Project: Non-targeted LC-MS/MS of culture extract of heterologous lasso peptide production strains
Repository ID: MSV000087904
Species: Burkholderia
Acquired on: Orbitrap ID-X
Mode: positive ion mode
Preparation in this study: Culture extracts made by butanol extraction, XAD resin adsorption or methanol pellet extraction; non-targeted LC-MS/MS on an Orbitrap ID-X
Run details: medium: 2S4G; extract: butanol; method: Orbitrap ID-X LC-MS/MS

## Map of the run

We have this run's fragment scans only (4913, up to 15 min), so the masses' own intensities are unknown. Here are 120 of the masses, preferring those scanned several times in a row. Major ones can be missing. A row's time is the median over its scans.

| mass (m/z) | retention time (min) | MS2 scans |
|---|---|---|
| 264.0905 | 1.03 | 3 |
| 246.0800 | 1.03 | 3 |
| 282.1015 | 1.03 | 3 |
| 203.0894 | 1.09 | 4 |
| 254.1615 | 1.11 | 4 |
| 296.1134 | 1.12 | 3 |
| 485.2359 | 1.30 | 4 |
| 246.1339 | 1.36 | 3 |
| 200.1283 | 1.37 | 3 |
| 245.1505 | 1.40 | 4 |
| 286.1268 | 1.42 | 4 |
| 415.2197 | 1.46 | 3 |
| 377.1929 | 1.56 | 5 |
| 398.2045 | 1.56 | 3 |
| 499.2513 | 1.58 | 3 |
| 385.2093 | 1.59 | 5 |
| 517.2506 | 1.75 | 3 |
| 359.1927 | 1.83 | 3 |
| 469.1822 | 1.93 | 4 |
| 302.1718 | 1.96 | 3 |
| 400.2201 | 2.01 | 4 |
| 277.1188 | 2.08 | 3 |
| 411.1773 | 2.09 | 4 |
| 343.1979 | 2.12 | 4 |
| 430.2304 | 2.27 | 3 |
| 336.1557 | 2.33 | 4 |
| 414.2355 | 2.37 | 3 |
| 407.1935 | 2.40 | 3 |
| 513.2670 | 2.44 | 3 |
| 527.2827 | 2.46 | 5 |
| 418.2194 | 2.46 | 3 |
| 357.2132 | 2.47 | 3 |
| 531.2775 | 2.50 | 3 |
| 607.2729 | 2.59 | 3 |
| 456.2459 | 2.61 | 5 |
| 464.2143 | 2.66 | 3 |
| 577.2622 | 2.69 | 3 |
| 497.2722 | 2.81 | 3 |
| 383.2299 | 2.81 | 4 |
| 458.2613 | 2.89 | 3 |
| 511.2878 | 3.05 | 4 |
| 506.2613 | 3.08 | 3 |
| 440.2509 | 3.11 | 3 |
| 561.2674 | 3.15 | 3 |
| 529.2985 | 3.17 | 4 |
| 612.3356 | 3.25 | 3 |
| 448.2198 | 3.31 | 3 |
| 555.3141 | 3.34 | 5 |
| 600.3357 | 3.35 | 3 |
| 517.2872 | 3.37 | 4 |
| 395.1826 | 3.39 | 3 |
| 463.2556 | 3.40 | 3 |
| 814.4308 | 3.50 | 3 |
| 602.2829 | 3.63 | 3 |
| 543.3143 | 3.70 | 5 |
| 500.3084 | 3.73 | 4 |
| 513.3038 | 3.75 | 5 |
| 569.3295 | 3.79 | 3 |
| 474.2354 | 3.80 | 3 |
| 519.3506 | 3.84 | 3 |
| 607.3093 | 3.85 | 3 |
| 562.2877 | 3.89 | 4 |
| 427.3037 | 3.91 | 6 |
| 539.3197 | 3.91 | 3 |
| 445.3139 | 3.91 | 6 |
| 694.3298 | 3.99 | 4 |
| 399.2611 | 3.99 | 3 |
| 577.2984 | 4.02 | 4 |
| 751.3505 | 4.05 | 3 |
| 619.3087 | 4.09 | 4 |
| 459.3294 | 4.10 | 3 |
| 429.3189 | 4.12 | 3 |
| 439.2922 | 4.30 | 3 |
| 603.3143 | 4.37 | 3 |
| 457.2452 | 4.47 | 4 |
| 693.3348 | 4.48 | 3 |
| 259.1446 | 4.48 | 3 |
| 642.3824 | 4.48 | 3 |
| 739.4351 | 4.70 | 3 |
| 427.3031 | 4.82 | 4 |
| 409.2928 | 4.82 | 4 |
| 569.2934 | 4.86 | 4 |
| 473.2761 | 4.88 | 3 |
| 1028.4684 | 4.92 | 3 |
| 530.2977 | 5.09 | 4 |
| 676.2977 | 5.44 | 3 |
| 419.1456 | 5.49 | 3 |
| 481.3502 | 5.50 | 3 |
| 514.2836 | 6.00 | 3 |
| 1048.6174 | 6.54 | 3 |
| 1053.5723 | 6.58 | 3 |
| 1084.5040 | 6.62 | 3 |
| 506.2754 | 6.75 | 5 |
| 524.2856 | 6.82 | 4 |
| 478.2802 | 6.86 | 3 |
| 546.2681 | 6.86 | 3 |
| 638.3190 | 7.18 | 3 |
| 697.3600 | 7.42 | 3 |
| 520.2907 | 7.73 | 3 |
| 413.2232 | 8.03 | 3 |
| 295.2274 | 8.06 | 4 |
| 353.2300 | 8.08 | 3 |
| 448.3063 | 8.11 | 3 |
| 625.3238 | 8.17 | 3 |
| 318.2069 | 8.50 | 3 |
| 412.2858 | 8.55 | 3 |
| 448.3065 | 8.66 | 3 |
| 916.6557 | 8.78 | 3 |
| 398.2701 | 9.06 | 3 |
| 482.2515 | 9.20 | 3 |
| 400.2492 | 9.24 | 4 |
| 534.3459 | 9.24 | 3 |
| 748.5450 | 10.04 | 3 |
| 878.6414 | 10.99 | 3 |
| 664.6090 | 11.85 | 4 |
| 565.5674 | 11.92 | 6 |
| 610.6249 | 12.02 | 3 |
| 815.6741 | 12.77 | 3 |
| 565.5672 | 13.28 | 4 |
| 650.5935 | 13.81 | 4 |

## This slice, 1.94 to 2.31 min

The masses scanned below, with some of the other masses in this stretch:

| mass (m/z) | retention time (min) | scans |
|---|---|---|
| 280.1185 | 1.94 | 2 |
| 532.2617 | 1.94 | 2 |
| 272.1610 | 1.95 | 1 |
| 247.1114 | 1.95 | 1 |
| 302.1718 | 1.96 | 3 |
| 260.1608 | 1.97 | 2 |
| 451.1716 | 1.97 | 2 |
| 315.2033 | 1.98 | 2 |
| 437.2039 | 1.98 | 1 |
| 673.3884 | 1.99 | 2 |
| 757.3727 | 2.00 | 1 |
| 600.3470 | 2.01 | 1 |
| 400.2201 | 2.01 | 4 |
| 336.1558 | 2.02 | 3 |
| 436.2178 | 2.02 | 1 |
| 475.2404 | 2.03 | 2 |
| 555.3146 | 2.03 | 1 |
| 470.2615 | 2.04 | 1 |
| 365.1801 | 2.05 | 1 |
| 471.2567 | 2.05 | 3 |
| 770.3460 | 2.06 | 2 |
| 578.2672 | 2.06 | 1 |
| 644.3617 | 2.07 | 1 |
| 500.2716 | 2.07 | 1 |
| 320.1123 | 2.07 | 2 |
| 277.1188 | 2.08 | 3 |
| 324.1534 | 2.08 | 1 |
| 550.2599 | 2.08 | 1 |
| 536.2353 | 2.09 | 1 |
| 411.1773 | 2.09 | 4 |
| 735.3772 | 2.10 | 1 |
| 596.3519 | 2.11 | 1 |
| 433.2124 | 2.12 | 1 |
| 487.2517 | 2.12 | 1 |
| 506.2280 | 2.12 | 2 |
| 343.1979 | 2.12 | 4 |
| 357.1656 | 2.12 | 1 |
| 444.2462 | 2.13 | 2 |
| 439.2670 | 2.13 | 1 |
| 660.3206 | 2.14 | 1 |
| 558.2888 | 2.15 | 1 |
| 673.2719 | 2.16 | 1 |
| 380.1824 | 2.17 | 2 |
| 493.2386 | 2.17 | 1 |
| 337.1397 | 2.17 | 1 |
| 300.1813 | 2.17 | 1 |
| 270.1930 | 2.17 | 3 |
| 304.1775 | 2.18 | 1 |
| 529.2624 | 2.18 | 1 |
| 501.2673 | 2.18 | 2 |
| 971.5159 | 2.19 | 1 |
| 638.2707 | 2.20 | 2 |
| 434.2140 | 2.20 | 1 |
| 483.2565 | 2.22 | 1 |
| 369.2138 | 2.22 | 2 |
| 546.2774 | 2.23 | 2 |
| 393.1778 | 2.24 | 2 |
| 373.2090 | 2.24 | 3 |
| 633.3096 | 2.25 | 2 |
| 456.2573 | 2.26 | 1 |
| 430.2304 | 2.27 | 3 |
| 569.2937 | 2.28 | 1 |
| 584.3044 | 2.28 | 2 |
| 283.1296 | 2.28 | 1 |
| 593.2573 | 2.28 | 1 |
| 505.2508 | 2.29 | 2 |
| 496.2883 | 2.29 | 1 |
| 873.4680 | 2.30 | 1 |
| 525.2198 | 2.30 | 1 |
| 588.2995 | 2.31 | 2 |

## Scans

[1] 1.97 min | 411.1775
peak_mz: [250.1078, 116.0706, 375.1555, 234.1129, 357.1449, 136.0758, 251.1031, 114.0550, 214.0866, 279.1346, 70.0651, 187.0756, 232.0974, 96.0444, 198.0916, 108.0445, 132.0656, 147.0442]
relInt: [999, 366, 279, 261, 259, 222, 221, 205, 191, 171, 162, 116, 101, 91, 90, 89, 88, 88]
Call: Tentative composition C19H27N2O8+. (p = 0.58).
Annotated peaks: 375.1555 C19H23N2O6+ (loss of 2 H2O); 357.1449 C19H21N2O5+ (loss of 3 H2O); 279.1346 C14H19N2O4+; 251.1031 C12H15N2O4+; 250.1078 C13H16NO4+; 234.1129 C13H16NO3+; 232.0974 C13H14NO3+; 214.0866 C13H12NO2+; 198.0916 C13H12NO+; 187.0756 C12H11O2+; 147.0442 C9H7O2+; 136.0758 C8H10NO+; 132.0656 C5H10NO3+; 116.0706 C5H10NO2+; 114.0550 C5H8NO2+; 108.0445 C6H6NO+; 96.0444 C5H6NO+; 70.0651 C4H8N+
Candidates for C19H26N2O8 [M+H]+, with the chance of each: O=C(O)C1CCCN1C(=O)C(Cc1ccc(O)cc1)NCC1(O)OCC(O)C1O (in silico) (15%); other (85%)

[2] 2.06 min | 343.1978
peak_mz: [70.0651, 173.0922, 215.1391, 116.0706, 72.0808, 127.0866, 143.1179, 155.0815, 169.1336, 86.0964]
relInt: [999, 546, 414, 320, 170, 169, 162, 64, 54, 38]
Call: Likely formula C15H26N4O5 ([M+H]+, ion C15H27N4O5+). (p = 0.99).
Annotated peaks: 215.1391 C10H19N2O3+; 173.0922 C7H13N2O3+; 169.1336 C9H17N2O+; 155.0815 C7H11N2O2+; 143.1179 C7H15N2O+; 127.0866 C6H11N2O+; 116.0706 C5H10NO2+; 72.0808 C4H10N+; 70.0651 C4H8N+

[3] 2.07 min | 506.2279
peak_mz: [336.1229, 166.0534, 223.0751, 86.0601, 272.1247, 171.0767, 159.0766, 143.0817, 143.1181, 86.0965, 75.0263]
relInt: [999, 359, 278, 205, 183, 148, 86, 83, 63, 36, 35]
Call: Likely formula C20H35N5O8S ([M+H]+, ion C20H36N5O8S+). (p = 0.99).
Annotated peaks: 336.1229 C12H22N3O6S+; 272.1247 C11H18N3O5+; 171.0767 C7H11N2O3+; 166.0534 C5H12NO3S+; 159.0766 C6H11N2O3+; 143.1181 C7H15N2O+; 143.0817 C6H11N2O2+; 86.0601 C4H8NO+

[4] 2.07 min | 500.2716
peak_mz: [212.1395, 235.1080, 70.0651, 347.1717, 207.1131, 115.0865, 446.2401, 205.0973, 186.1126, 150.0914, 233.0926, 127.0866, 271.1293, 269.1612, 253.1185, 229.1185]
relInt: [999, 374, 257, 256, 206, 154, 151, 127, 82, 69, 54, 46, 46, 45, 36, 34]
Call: Likely formula C22H37N5O8 ([M+H]+, ion C22H38N5O8+). (p = 0.85). Likely class: Polypeptides. This scan alone may not settle the call.
Annotated peaks: 446.2401 C22H32N5O5+ (loss of 3 H2O); 347.1717 C19H25NO5+•; 271.1293 C12H19N2O5+; 269.1612 C12H21N4O3+; 235.1080 C12H15N2O3+; 233.0926 C12H13N2O3+; 212.1395 C10H18N3O2+; 207.1131 C11H15N2O2+; 205.0973 C11H13N2O2+; 186.1126 C9H16NO3+; 150.0914 C9H12NO+; 127.0866 C6H11N2O+; 115.0865 C5H11N2O+; 70.0651 C4H8N+
Candidates for C22H37N5O8 [M+H]+, with the chance of each: CC(C)C(N)C(=O)NC(C(=O)NCC(=O)N1CCCC1C(=O)NC(CCC(=O)O)C(=O)O)C(C)C (in silico) (13%); other (87%)

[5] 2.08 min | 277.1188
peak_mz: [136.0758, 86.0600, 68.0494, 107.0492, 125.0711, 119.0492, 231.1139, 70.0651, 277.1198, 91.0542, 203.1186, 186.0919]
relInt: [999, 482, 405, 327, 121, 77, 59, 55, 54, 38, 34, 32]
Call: The ion is C14H17N2O4+. (p = 1.00).
Annotated peaks: 277.1198 C14H17N2O4+ precursor; 136.0758 C8H10NO+; 125.0711 C6H9N2O+; 119.0492 C8H7O+; 107.0492 C7H7O+; 86.0600 C4H8NO+; 70.0651 C4H8N+; 68.0494 C4H6N+

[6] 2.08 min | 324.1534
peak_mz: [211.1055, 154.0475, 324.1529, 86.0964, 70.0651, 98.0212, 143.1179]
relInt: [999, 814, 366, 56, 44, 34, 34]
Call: Likely formula C13H23N3O5 ([M+Na]+, ion C13H23N3NaO5+). (p = 0.97). Likely class: Carboxylic acids and derivatives.
Annotated peaks: 324.1529 C13H23N3NaO5+ precursor; 211.1055 C8H16N2NaO3+; 154.0475 C5H9NNaO3+; 86.0964 C5H12N+; 70.0651 C4H8N+
Candidates for C13H23N3O5 [M+Na]+, with the chance of each: CC(C)CC(NC(=O)CN)C(=O)N1CC(O)CC1C(=O)O (14%); CCC(C)C(NC(=O)CN)C(=O)N1CC(O)CC1C(=O)O (in silico) (5%); other (81%)

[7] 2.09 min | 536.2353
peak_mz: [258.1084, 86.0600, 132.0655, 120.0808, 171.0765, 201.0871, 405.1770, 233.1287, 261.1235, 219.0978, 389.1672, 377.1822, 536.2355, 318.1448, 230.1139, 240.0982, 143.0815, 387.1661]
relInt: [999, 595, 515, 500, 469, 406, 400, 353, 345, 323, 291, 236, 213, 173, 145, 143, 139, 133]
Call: Likely formula C24H33N5O9 ([M+H]+, ion C24H34N5O9+). (p = 1.00). Likely class: Carboxylic acids and derivatives.
Annotated peaks: 536.2355 C24H34N5O9+ precursor; 405.1770 C19H25N4O6+; 389.1672 C15H25N4O8+; 318.1448 C16H20N3O4+; 261.1235 C14H17N2O3+; 258.1084 C10H16N3O5+; 240.0982 C10H14N3O4+; 233.1287 C13H17N2O2+; 230.1139 C9H16N3O4+; 219.0978 C8H15N2O5+; 201.0871 C8H13N2O4+; 171.0765 C7H11N2O3+; 143.0815 C6H11N2O2+; 132.0655 C5H10NO3+; 120.0808 C8H10N+; 86.0600 C4H8NO+
Candidates for C24H33N5O9 [M+H]+, with the chance of each: NC(Cc1ccccc1)C(=O)N1CC(O)CC1C(=O)NCC(=O)NC(CO)C(=O)N1CC(O)CC1C(=O)O (in silico) (18%); other (82%)

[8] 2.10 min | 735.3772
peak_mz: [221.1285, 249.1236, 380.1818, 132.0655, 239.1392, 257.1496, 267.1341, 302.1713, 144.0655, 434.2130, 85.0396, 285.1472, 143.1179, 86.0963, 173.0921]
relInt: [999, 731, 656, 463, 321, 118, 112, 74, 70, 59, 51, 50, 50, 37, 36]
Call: Candidate ion formulas, none certain: C30H59N2O18+, score 0.11; C31H55N6O14+, score 0.08. Small ions: 144.0655 C6H10NO3+, 132.0655 C5H10NO3+, 85.0396 C3H5N2O+.

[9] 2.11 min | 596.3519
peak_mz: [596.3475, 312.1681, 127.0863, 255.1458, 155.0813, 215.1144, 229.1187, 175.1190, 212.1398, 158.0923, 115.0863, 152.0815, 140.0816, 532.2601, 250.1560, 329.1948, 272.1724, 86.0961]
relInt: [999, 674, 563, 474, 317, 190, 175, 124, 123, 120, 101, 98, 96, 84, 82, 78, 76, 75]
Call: Small ions: 158.0923 C6H12N3O2+, 155.0813 C7H11N2O2+, 152.0815 C7H10N3O+, 140.0816 C6H10N3O+, 127.0863 C6H11N2O+, 115.0863 C5H11N2O+, 86.0961 C5H12N+.

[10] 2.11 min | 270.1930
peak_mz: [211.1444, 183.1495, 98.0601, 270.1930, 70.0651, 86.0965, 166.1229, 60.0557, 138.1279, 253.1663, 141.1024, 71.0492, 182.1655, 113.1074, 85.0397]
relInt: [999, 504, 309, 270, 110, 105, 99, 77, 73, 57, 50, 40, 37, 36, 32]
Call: Likely formula C12H23N5O2 ([M+H]+, ion C12H24N5O2+). (p = 1.00). Likely class: Carboxylic acids and derivatives.
Annotated peaks: 270.1930 C12H24N5O2+ precursor; 253.1663 C12H21N4O2+ (loss of NH3); 211.1444 C11H19N2O2+ (loss of CH5N3); 183.1495 C10H19N2O+ (loss of C2H5N3O); 166.1229 C10H16NO+; 141.1024 C7H13N2O+; 138.1279 C9H16N+; 98.0601 C5H8NO+; 86.0965 C5H12N+; 71.0492 C4H7O+; 70.0651 C4H8N+
Candidates for C12H23N5O2 [M+H]+, with the chance of each: cyclo(L-Leu-Arg), CC(C)CC1NC(=O)C(CCCNC(=N)N)NC1=O (44%); CCC(C)C1NC(=O)C(CCCNC(=N)N)NC1=O (in silico) (7%); other (49%)

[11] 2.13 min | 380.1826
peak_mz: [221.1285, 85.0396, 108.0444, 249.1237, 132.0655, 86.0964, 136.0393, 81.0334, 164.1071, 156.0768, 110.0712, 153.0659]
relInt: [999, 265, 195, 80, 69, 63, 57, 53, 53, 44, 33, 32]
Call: Candidate ion formulas, none certain: C18H26N3O6+, score 0.49. Small ions: 164.1071 C10H14NO+, 132.0655 C5H10NO3+, 108.0444 C6H6NO+, 86.0964 C5H12N+, 85.0396 C3H5N2O+, 81.0334 C5H5O+.

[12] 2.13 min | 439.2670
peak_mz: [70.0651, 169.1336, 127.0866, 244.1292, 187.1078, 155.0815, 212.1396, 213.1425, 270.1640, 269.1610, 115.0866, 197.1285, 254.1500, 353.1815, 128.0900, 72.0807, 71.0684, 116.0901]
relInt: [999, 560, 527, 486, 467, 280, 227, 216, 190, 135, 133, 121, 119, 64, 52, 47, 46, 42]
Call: Tentative composition C20H35N6O5+. (p = 0.78).
Annotated peaks: 353.1815 C16H25N4O5+ (loss of C4H10N2); 269.1610 C12H21N4O3+; 254.1500 C12H20N3O3+; 244.1292 C10H18N3O4+; 212.1396 C10H18N3O2+; 197.1285 C10H17N2O2+; 187.1078 C8H15N2O3+; 169.1336 C9H17N2O+; 155.0815 C7H11N2O2+; 127.0866 C6H11N2O+; 115.0866 C5H11N2O+; 72.0807 C4H10N+; 70.0651 C4H8N+

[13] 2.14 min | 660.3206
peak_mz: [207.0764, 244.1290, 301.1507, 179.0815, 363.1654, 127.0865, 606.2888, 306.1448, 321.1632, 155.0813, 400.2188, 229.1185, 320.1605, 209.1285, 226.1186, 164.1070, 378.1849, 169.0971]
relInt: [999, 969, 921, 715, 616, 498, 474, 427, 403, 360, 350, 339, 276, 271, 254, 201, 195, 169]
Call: Precursor loses 3 H2O to 606.2888. Small ions: 169.0971 C8H13N2O2+, 164.1070 C10H14NO+, 155.0813 C7H11N2O2+, 127.0865 C6H11N2O+.

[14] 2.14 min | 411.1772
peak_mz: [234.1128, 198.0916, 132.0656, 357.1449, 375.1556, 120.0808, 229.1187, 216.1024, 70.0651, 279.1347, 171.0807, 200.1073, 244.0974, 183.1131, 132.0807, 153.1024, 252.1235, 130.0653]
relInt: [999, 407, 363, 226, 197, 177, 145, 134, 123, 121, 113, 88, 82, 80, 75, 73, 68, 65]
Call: Likely formula C19H26N2O8 ([M+H]+, ion C19H27N2O8+). (p = 0.94). Likely class: Carboxylic acids and derivatives.
Annotated peaks: 375.1556 C19H23N2O6+ (loss of 2 H2O); 357.1449 C19H21N2O5+ (loss of 3 H2O); 279.1347 C14H19N2O4+; 252.1235 C13H18NO4+; 244.0974 C14H14NO3+; 234.1128 C13H16NO3+; 229.1187 C10H17N2O4+; 216.1024 C13H14NO2+; 200.1073 C13H14NO+; 198.0916 C13H12NO+; 183.1131 C9H15N2O2+; 171.0807 C12H11O+; 153.1024 C8H13N2O+; 132.0807 C9H10N+; 132.0656 C5H10NO3+; 130.0653 C9H8N+; 120.0808 C8H10N+; 70.0651 C4H8N+

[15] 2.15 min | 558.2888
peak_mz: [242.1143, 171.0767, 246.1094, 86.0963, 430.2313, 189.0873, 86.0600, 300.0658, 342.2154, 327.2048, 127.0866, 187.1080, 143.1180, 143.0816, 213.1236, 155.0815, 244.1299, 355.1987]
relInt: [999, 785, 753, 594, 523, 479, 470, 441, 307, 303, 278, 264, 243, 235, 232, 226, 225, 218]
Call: Likely formula C23H39N7O9 ([M+H]+, ion C23H40N7O9+). (p = 0.88).
Annotated peaks: 355.1987 C16H27N4O5+; 300.0658 C19H10NO3+; 213.1236 C10H17N2O3+; 189.0873 C7H13N2O4+; 187.1080 C8H15N2O3+; 171.0767 C7H11N2O3+; 155.0815 C7H11N2O2+; 143.1180 C7H15N2O+; 143.0816 C6H11N2O2+; 127.0866 C6H11N2O+; 86.0963 C5H12N+; 86.0600 C4H8NO+

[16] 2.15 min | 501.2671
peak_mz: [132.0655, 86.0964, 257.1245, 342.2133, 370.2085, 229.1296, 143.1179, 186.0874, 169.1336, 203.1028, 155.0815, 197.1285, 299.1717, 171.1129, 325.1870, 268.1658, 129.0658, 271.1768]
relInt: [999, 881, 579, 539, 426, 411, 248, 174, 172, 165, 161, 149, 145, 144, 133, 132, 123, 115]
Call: Likely formula C21H36N6O8 ([M+H]+, ion C21H37N6O8+). (p = 0.80).
Annotated peaks: 370.2085 C16H28N5O5+; 299.1717 C13H23N4O4+; 271.1768 C12H23N4O3+; 268.1658 C13H22N3O3+; 257.1245 C10H17N4O4+; 229.1296 C9H17N4O3+; 203.1028 C8H15N2O4+; 197.1285 C10H17N2O2+; 186.0874 C7H12N3O3+; 171.1129 C8H15N2O2+; 169.1336 C9H17N2O+; 155.0815 C7H11N2O2+; 143.1179 C7H15N2O+; 132.0655 C5H10NO3+; 129.0658 C5H9N2O2+; 86.0964 C5H12N+

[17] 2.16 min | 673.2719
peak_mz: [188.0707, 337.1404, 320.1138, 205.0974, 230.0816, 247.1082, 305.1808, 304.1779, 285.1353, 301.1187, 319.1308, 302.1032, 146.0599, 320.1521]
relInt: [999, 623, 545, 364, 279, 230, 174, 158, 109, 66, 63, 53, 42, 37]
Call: Likely formula C16H20N2O6 ([2M+H]+, ion C32H41N4O12+). Another ion of the same compound would help confirm this. (p = 0.82).
Annotated peaks: 337.1404 C16H21N2O6+; 320.1138 C16H18NO6+; 304.1779 C17H24N2O3+•; 302.1032 C16H16NO5+; 301.1187 C16H17N2O4+; 285.1353 C15H17N4O2+; 247.1082 C13H15N2O3+; 230.0816 C13H12NO3+; 205.0974 C11H13N2O2+; 188.0707 C11H10NO2+; 146.0599 C9H8NO+

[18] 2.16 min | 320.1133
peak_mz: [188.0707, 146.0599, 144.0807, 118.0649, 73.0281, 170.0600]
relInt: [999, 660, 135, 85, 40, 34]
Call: Tentative composition C16H18NO6+. (p = 0.65).
Annotated peaks: 188.0707 C11H10NO2+; 146.0599 C9H8NO+; 144.0807 C10H10N+; 118.0649 C8H8N+; 73.0281 C3H5O2+

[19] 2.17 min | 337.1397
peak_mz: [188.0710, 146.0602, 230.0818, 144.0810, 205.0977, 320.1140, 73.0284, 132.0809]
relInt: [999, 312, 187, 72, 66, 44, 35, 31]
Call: Appears at about the same time as scan 17, and together they fit one molecule, C16H20N2O6, as [2M+H]+ there and [M+H]+ here. So this ion is probably C16H21N2O6+.
Annotated peaks: 320.1140 C16H18NO6+ (loss of NH3); 230.0818 C13H12NO3+; 205.0977 C11H13N2O2+; 188.0710 C11H10NO2+; 146.0602 C9H8NO+; 144.0810 C10H10N+
Candidates for C16H20N2O6 [M+H]+, with the chance of each: NC(Cc1cn(C2OC(CO)C(O)C2O)c2ccccc12)C(=O)O (in silico) (13%); NC(Cc1cn(C2OCC(O)C(O)C2O)c2ccccc12)C(=O)O (4%); NC(Cc1c(C2OCC(O)C(O)C2O)[nH]c2ccccc12)C(=O)O (4%); other (79%)

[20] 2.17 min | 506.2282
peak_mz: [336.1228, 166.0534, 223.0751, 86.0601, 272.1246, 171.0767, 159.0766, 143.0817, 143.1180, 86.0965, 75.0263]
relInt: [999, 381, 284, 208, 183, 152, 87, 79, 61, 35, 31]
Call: Likely formula C20H35N5O8S ([M+H]+, ion C20H36N5O8S+). (p = 0.99).
Annotated peaks: 336.1228 C12H22N3O6S+; 272.1246 C11H18N3O5+; 171.0767 C7H11N2O3+; 166.0534 C5H12NO3S+; 159.0766 C6H11N2O3+; 143.1180 C7H15N2O+; 143.0817 C6H11N2O2+; 86.0601 C4H8NO+

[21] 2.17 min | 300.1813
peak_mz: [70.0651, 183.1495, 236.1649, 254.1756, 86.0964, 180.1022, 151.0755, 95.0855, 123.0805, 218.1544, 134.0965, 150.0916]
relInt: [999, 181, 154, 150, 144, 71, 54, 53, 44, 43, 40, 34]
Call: Tentative composition C15H26NO5+. (p = 0.78). Likely class: Carboxylic acids and derivatives.
Annotated peaks: 254.1756 C14H24NO3+ (loss of CH2O2); 236.1649 C14H22NO2+ (loss of CH2O2 + H2O); 218.1544 C14H20NO+; 180.1022 C10H14NO2+; 151.0755 C9H11O2+; 134.0965 C9H12N+; 123.0805 C8H11O+; 95.0855 C7H11+; 86.0964 C5H12N+; 70.0651 C4H8N+

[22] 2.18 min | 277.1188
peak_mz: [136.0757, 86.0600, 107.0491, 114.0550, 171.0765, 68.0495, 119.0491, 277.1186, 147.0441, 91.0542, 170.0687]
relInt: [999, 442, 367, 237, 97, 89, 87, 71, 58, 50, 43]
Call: The ion is C14H17N2O4+. (p = 0.98). Likely class: Carboxylic acids and derivatives.
Annotated peaks: 277.1186 C14H17N2O4+ precursor; 171.0765 C7H11N2O3+; 147.0441 C9H7O2+; 136.0757 C8H10NO+; 119.0491 C8H7O+; 114.0550 C5H8NO2+; 107.0491 C7H7O+; 91.0542 C7H7+; 86.0600 C4H8NO+; 68.0495 C4H6N+

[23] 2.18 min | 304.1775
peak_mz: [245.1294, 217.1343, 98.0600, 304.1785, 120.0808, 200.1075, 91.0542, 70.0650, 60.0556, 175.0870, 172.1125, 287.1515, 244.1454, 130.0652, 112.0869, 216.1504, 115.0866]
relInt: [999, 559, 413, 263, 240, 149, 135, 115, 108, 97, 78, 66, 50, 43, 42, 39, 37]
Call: The ion is C15H22N5O2+. (p = 1.00). Likely class: Carboxylic acids and derivatives.
Annotated peaks: 304.1785 C15H22N5O2+ precursor; 287.1515 C15H19N4O2+ (loss of NH3); 245.1294 C14H17N2O2+ (loss of CH5N3); 244.1454 C14H18N3O+ (loss of CH4N2O); 217.1343 C13H17N2O+ (loss of C2H5N3O); 200.1075 C13H14NO+; 175.0870 C10H11N2O+; 172.1125 C12H14N+; 130.0652 C9H8N+; 120.0808 C8H10N+; 112.0869 C5H10N3+; 98.0600 C5H8NO+; 91.0542 C7H7+; 70.0650 C4H8N+

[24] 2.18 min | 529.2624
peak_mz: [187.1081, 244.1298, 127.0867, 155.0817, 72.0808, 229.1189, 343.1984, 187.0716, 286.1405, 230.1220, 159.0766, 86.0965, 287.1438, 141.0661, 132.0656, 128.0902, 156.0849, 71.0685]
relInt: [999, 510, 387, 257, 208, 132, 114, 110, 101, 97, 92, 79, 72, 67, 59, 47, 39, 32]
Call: Likely formula C22H36N6O9 ([M+H]+, ion C22H37N6O9+). (p = 0.93). Likely class: Polypeptides.
Annotated peaks: 343.1984 C15H27N4O5+; 286.1405 C12H20N3O5+; 244.1298 C10H18N3O4+; 187.1081 C8H15N2O3+; 187.0716 C7H11N2O4+; 159.0766 C6H11N2O3+; 155.0817 C7H11N2O2+; 141.0661 C6H9N2O2+; 132.0656 C5H10NO3+; 127.0867 C6H11N2O+; 86.0965 C5H12N+; 72.0808 C4H10N+
Candidates for C22H36N6O9 [M+H]+, with the chance of each: CC(NC(=O)C1CCCN1C(=O)CNC(=O)C(NC(=O)C(CCC(=O)O)NC(=O)CN)C(C)C)C(=O)O (in silico) (14%); other (86%)

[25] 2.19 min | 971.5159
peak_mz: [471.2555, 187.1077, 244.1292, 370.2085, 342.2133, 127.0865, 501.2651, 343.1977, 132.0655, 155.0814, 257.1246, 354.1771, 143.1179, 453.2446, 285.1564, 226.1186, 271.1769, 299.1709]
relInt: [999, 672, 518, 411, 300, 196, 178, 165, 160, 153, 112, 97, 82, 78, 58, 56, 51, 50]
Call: Small ions: 155.0814 C7H11N2O2+, 143.1179 C7H15N2O+, 132.0655 C5H10NO3+, 127.0865 C6H11N2O+.

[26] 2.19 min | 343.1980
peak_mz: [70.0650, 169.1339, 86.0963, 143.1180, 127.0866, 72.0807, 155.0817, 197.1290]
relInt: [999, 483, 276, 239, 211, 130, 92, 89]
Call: Likely formula C15H26N4O5 ([M+H]+, ion C15H27N4O5+). (p = 0.98). Likely class: Polypeptides.
Annotated peaks: 197.1290 C10H17N2O2+; 169.1339 C9H17N2O+; 155.0817 C7H11N2O2+; 143.1180 C7H15N2O+; 127.0866 C6H11N2O+; 86.0963 C5H12N+; 72.0807 C4H10N+; 70.0650 C4H8N+
Candidates for C15H26N4O5 [M+H]+, with the chance of each: CC(NC(=O)CNC(=O)C(NC(=O)C1CCCN1)C(C)C)C(=O)O (in silico) (19%); other (81%)

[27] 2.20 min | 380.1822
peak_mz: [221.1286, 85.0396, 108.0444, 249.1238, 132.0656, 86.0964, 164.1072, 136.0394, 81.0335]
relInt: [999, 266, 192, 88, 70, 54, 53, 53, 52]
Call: Candidate ion formulas, none certain: C18H26N3O6+, score 0.81. If right, neutral C18H25N3O6, [M+H]+. Assuming C18H26N3O6+: peaks explained: 249.1238 C13H17N2O3+, 221.1286 C12H17N2O2+, 164.1072 C10H14NO+, 136.0394 C7H6NO2+, 132.0656 C5H10NO3+, 108.0444 C6H6NO+, 86.0964 C5H12N+, 85.0396 C3H5N2O+, 81.0335 C5H5O+.

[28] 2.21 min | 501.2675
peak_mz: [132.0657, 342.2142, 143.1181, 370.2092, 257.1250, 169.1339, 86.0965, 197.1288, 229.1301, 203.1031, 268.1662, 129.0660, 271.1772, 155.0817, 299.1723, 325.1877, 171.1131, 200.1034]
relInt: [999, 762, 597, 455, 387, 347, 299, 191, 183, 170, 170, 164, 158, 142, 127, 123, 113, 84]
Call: Likely formula C21H36N6O8 ([M+H]+, ion C21H37N6O8+). (p = 0.80).
Annotated peaks: 370.2092 C16H28N5O5+; 342.2142 C15H28N5O4+; 325.1877 C15H25N4O4+; 299.1723 C13H23N4O4+; 271.1772 C12H23N4O3+; 268.1662 C13H22N3O3+; 257.1250 C10H17N4O4+; 229.1301 C9H17N4O3+; 200.1034 C8H14N3O3+; 197.1288 C10H17N2O2+; 171.1131 C8H15N2O2+; 169.1339 C9H17N2O+; 155.0817 C7H11N2O2+; 143.1181 C7H15N2O+; 132.0657 C5H10NO3+; 129.0660 C5H9N2O2+; 86.0965 C5H12N+

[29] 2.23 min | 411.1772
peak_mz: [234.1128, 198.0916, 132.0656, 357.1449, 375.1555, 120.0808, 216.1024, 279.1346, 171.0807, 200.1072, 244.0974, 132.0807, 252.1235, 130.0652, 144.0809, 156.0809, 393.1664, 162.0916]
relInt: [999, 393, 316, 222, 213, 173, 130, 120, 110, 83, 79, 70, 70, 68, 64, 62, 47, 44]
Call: Likely formula C19H26N2O8 ([M+H]+, ion C19H27N2O8+). (p = 0.96). Likely class: Carboxylic acids and derivatives.
Annotated peaks: 393.1664 C19H25N2O7+ (loss of H2O); 375.1555 C19H23N2O6+ (loss of 2 H2O); 357.1449 C19H21N2O5+ (loss of 3 H2O); 279.1346 C14H19N2O4+; 252.1235 C13H18NO4+; 244.0974 C14H14NO3+; 234.1128 C13H16NO3+; 216.1024 C13H14NO2+; 200.1072 C13H14NO+; 198.0916 C13H12NO+; 171.0807 C12H11O+; 162.0916 C10H12NO+; 156.0809 C11H10N+; 144.0809 C10H10N+; 132.0807 C9H10N+; 132.0656 C5H10NO3+; 130.0652 C9H8N+; 120.0808 C8H10N+

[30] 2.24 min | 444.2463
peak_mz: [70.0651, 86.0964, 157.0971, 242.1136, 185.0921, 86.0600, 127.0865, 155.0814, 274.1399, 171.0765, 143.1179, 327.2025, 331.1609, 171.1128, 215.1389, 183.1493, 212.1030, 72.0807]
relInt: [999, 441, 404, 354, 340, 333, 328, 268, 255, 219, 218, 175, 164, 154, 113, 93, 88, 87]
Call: Likely formula C19H33N5O7 ([M+H]+, ion C19H34N5O7+). (p = 0.81). Likely class: Polypeptides.
Annotated peaks: 331.1609 C13H23N4O6+; 327.2025 C15H27N4O4+; 274.1399 C11H20N3O5+; 242.1136 C10H16N3O4+; 215.1389 C10H19N2O3+; 212.1030 C9H14N3O3+; 185.0921 C8H13N2O3+; 183.1493 C10H19N2O+; 171.1128 C8H15N2O2+; 171.0765 C7H11N2O3+; 157.0971 C7H13N2O2+; 155.0814 C7H11N2O2+; 143.1179 C7H15N2O+; 127.0865 C6H11N2O+; 86.0964 C5H12N+; 86.0600 C4H8NO+; 72.0807 C4H10N+; 70.0651 C4H8N+

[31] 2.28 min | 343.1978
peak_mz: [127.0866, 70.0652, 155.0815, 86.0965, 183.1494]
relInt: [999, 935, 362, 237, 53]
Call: Likely formula C15H26N4O5 ([M+H]+, ion C15H27N4O5+). (p = 0.99). Likely class: Polypeptides.
Annotated peaks: 183.1494 C10H19N2O+; 155.0815 C7H11N2O2+; 127.0866 C6H11N2O+; 86.0965 C5H12N+; 70.0652 C4H8N+

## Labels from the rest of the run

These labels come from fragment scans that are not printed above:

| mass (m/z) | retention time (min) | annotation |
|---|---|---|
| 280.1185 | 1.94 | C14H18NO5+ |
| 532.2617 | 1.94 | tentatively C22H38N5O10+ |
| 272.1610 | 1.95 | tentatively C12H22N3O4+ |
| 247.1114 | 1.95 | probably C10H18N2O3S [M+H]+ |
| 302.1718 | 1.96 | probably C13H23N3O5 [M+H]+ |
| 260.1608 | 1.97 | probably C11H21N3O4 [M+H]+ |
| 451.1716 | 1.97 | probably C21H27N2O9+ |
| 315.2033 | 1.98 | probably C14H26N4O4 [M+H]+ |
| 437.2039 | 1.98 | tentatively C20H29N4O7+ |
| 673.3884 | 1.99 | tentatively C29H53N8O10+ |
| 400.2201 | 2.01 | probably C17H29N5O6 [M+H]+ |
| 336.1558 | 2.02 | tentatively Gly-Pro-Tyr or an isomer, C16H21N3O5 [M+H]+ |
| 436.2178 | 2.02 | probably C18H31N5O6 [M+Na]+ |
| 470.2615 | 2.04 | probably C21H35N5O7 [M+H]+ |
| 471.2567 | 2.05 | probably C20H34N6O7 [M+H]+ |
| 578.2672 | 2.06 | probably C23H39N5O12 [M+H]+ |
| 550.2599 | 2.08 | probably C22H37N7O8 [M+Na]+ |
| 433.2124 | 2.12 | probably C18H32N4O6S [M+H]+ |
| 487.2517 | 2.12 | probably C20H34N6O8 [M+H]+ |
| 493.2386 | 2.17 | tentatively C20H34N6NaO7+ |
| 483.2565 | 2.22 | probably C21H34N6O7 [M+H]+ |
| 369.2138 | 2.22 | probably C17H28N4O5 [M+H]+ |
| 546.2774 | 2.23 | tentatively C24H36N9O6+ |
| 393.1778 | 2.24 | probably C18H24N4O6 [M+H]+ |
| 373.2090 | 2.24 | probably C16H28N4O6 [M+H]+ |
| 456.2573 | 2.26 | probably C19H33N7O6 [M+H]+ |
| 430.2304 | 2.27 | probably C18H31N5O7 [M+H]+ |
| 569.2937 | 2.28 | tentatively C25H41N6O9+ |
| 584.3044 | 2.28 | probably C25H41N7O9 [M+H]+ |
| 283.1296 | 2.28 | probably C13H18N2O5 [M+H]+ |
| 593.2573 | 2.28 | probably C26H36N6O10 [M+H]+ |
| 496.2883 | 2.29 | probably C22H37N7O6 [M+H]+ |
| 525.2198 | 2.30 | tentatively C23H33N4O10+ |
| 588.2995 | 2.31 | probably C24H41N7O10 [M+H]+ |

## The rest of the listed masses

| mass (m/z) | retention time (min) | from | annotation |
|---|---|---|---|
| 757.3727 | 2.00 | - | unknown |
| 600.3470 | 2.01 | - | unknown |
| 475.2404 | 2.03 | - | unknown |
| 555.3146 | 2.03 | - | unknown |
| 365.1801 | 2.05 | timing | probably [M+Na]+ of the molecule that gives 343.1979 (C15H26N4O5) |
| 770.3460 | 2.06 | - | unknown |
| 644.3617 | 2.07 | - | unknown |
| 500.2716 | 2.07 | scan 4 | probably C22H37N5O8 [M+H]+ |
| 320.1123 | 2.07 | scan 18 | tentatively C16H18NO6+ |
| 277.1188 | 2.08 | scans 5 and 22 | C14H17N2O4+ |
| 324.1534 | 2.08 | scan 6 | probably C13H23N3O5 [M+Na]+ |
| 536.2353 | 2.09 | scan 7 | probably C24H33N5O9 [M+H]+ |
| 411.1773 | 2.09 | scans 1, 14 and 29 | probably C19H26N2O8 [M+H]+ |
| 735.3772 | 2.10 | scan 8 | unknown |
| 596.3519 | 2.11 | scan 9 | unknown |
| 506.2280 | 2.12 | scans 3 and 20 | probably C20H35N5O8S [M+H]+ |
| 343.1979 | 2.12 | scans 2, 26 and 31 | probably C15H26N4O5 [M+H]+ |
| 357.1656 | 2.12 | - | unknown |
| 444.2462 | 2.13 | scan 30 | probably C19H33N5O7 [M+H]+ |
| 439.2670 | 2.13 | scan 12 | tentatively C20H35N6O5+ |
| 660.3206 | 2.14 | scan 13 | unknown |
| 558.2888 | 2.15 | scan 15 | probably C23H39N7O9 [M+H]+ |
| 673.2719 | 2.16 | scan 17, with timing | probably [2M+H]+ of the molecule that gives 337.1397 (C16H20N2O6) |
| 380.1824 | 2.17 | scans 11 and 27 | unknown |
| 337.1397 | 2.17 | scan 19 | probably C16H20N2O6 [M+H]+ |
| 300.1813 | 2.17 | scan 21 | tentatively C15H26NO5+ |
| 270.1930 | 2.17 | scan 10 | probably C12H23N5O2 [M+H]+ |
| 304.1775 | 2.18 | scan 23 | C15H22N5O2+ |
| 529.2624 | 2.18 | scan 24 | probably C22H36N6O9 [M+H]+ |
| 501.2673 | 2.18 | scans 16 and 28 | probably C21H36N6O8 [M+H]+ |
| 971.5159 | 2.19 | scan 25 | unknown |
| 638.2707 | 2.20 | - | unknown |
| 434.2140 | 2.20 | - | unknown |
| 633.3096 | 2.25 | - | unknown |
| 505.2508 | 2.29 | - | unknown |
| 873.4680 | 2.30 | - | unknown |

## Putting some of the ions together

- At 2.12 min, 2 masses probably come from one molecule, C15H26N4O5: 343.1979 [M+H]+ and 365.1801 [M+Na]+.
- At 2.17 min, 2 masses probably come from one molecule, C16H20N2O6: 337.1397 [M+H]+ and 673.2719 [2M+H]+.